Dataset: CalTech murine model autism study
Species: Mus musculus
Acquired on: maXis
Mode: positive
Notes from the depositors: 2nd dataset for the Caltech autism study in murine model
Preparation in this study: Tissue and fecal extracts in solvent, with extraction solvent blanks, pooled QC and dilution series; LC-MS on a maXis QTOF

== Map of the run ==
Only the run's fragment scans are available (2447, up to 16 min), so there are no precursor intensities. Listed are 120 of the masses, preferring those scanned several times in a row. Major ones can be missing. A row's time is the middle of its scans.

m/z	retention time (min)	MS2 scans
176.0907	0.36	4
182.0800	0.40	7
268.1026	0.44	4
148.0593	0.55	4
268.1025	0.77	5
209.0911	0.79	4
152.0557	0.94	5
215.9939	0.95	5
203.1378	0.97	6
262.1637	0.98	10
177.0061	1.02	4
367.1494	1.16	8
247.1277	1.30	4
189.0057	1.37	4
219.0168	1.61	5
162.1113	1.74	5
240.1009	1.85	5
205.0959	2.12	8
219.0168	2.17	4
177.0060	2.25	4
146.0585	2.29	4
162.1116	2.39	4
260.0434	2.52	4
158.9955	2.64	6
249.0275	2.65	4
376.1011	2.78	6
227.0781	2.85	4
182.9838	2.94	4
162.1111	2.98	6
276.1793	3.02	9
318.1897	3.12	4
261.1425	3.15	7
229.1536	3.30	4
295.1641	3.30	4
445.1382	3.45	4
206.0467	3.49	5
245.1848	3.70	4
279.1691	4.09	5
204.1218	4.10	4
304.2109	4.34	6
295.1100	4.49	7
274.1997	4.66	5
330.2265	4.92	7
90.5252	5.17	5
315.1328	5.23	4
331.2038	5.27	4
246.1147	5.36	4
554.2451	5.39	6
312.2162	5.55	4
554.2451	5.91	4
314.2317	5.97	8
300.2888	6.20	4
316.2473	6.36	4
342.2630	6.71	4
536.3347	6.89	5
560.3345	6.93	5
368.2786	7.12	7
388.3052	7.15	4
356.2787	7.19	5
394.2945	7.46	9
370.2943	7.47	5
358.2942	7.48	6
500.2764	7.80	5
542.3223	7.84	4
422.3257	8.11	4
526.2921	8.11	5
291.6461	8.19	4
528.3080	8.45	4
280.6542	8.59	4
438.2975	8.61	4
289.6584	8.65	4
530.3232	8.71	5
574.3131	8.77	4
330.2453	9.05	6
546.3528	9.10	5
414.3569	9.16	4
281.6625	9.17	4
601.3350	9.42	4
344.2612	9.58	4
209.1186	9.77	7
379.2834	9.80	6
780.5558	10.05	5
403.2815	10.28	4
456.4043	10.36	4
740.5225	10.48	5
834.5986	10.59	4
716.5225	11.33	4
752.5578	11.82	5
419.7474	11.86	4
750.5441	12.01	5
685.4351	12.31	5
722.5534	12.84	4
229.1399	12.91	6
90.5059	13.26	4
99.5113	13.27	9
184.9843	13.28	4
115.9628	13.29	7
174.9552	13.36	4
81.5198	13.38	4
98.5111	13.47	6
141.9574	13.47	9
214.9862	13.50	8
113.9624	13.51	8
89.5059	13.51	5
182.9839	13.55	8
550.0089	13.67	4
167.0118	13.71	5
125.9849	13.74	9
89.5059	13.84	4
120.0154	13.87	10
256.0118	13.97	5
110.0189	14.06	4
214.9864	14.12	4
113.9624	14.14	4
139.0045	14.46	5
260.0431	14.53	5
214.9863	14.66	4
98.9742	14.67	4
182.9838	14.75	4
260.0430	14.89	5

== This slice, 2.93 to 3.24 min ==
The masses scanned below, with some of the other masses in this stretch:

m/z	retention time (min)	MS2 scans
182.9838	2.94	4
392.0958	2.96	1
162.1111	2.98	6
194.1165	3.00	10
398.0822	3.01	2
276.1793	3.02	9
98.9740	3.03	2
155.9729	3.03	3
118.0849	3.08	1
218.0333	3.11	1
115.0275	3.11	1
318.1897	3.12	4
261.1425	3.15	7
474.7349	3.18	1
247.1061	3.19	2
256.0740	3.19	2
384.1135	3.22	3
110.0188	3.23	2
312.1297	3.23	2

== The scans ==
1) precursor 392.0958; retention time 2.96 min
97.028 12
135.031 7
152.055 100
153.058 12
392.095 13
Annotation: Ion C12H19N5O8P+, likely [M+H]+ of C12H18N5O8P; structure open. Class: Purine nucleotides. This scan alone may not settle the call.
Possible structures for C12H18N5O8P [M+H]+ (probability): CCOP(=O)(O)OC1C(CO)OC(n2cnc3c(=O)[nH]c(N)nc32)C1O: 37%; CCOP(=O)(O)OCC1OC(n2cnc3c(=O)[nH]c(N)nc32)C(O)C1O (in silico): 5%; not listed: 58%
Peaks: m/z 97.028 C5H5O2+; m/z 392.095 precursor

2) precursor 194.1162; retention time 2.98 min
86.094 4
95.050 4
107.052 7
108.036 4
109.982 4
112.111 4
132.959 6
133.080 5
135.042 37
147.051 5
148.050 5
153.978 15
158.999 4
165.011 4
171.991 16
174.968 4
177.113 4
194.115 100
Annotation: Tentative composition C11H16NO2+. This scan alone may not settle the call.

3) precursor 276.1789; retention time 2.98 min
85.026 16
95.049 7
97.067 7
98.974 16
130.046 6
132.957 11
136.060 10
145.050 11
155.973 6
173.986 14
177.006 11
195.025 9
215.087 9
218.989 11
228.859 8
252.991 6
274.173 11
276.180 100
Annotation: Tentative composition C13H26NO5+. This scan alone may not settle the call.

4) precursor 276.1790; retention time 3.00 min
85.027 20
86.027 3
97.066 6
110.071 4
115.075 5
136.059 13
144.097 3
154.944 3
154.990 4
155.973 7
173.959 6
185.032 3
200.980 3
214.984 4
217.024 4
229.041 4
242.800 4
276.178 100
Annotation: Tentative composition C13H26NO5+. This scan alone may not settle the call.

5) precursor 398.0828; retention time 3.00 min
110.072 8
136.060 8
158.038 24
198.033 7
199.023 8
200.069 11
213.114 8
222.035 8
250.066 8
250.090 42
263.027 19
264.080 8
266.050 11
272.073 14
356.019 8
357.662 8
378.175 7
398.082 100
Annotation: Tentative composition C12H18N5NaO7P+.
Possible structures for C12H18N5O7P [M+Na]+ (probability): COP(=O)(OC)OCC1OC(n2cnc3c(N)ncnc32)C(O)C1O: 19%; CCOP(=O)(O)OCC1OC(n2cnc3c(N)ncnc32)C(O)C1O: 12%; CCOC1C(O)C(COP(=O)(O)O)OC1n1cnc2c(N)ncnc21: 3%; CC(C)(OP(=O)(O)O)C1OC(n2cnc3c(N)ncnc32)C(O)C1O: 3%; not listed: 63%

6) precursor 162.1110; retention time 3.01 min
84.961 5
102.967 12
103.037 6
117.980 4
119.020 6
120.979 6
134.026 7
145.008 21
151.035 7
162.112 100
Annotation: Tentative composition C7H16NO3+. This scan alone may not settle the call.

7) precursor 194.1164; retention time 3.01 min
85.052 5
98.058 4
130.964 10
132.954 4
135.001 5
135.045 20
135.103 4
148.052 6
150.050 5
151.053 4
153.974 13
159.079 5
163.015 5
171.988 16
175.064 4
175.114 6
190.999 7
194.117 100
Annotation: Tentative composition C11H16NO2+.

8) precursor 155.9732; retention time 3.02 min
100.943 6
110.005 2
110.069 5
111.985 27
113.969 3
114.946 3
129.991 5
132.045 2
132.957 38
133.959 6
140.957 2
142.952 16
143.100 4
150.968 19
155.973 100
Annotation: Reads as inorganic or metal-containing ion.

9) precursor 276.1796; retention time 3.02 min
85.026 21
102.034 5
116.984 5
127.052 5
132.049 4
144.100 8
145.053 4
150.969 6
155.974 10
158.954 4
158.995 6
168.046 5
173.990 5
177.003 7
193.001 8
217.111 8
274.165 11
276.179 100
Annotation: Tentative composition C13H26NO5+.

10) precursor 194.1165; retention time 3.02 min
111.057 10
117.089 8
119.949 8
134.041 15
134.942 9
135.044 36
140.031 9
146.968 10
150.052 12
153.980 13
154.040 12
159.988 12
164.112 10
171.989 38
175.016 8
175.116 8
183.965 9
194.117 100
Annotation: Tentative composition C11H16NO2+.

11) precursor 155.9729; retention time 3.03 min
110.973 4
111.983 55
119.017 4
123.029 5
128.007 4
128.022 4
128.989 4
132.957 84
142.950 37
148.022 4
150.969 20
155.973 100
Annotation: Reads as inorganic or metal-containing ion.

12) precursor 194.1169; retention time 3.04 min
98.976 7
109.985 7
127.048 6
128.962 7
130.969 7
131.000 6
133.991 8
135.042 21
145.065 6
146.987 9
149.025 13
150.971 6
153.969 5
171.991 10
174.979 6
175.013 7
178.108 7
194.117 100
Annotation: Tentative composition C11H16NO2+.

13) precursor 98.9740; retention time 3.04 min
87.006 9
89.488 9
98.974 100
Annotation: Tentative composition H3O4S+. Possibly formed in the source.

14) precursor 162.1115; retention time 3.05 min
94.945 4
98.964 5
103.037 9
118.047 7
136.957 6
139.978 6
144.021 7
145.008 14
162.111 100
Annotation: Tentative composition C7H16NO3+. This scan alone may not settle the call.

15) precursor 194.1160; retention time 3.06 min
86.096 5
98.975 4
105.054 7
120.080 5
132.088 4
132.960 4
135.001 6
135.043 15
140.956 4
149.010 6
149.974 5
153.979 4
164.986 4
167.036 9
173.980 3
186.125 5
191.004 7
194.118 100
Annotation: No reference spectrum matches. Formula: undetermined. Neutral losses: C3H9N to 135.043. By mass alone: 120.080 C8H10N+, 86.096 C5H12N+. Commonly read as 120.080 (phenylalanine immonium), 86.096 (leucine or isoleucine immonium), though other structures fit.

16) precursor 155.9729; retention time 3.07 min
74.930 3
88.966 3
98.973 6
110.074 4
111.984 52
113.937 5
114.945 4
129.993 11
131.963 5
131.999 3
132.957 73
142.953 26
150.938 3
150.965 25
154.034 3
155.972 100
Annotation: Reads as inorganic or metal-containing ion.

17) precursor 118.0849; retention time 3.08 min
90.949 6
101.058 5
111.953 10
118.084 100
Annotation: Tentative composition C5H12NO2+. This scan alone may not settle the call.

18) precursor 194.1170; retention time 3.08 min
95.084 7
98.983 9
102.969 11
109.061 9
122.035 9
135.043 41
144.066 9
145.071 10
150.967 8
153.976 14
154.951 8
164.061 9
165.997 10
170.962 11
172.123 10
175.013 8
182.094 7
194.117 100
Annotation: Tentative composition C11H16NO2+.

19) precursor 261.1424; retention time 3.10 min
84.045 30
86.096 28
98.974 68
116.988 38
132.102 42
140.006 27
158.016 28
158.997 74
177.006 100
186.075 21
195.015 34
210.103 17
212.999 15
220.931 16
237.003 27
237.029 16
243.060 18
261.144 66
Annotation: The ion is C11H21N2O5+. This scan alone may not settle the call. Much of the strong signal is not assigned to this ion.

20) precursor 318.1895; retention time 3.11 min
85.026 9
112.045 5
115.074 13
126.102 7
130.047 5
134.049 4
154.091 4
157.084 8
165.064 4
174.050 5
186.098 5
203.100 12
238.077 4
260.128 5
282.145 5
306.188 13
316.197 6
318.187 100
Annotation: Tentative composition C15H28NO6+. This spectrum alone may not be enough to confirm it.

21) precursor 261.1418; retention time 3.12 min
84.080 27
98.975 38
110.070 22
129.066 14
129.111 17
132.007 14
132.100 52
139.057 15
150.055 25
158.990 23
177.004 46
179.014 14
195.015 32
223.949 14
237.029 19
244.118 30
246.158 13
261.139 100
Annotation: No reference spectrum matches. Formula: undetermined. Neutral losses: C5H7NO3 to 132.100. By mass alone: 84.080 C5H10N+. Commonly read as 84.080 (lysine or pipecolate immonium), though other structures fit.

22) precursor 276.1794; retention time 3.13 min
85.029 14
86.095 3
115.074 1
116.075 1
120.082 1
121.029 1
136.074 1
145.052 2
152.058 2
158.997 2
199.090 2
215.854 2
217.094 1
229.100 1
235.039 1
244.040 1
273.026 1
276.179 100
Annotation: A weak lead: CAR 6:0;O, C13H25NO5, [M+H]+.
Peaks: m/z 85.029 C4H5O2+; m/z 86.095 C5H12N+; m/z 115.074 C6H11O2+; m/z 121.029 C7H5O2+; m/z 136.074 C8H10NO+; m/z 276.179 precursor

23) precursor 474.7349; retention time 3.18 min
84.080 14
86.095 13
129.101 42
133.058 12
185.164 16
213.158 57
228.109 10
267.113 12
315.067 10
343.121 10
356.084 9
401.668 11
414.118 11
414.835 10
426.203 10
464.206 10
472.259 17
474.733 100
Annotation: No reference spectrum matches. Formula: undetermined. By mass alone: 86.095 C5H12N+, 84.080 C5H10N+. Commonly read as 86.095 (leucine or isoleucine immonium), 84.080 (lysine or pipecolate immonium), though other structures fit.

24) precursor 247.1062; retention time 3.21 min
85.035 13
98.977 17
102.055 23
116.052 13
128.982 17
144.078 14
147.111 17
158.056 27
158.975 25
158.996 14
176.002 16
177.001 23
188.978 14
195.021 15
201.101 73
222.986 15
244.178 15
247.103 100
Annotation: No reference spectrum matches. Formula: undetermined. Neutral losses: CH2O2 to 201.101. By mass alone: 102.055 C4H8NO2+.

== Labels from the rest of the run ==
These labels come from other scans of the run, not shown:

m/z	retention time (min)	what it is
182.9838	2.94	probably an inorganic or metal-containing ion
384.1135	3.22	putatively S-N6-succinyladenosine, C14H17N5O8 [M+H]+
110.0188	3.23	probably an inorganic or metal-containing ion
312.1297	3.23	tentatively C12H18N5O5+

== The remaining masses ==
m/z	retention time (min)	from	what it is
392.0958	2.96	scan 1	probably C12H18N5O8P [M+H]+
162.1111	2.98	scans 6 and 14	tentatively C7H16NO3+
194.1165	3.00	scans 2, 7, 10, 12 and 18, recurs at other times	tentatively C11H16NO2+ (perhaps background, or a peak's tail)
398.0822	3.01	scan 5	tentatively C12H18N5NaO7P+
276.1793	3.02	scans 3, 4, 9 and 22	tentatively CAR 6:0;O, C13H25NO5 [M+H]+
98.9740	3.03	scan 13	tentatively H3O4S+
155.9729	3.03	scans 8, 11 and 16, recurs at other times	probably an inorganic or metal-containing ion (perhaps background, or a peak's tail)
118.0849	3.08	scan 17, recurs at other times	tentatively C5H12NO2+ (perhaps background, or a peak's tail)
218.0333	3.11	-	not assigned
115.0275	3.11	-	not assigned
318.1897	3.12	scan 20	tentatively C15H28NO6+
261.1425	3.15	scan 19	probably C11H21N2O5+ (the spectrum may be mixed)
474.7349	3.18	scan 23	not assigned
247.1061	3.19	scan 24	not assigned
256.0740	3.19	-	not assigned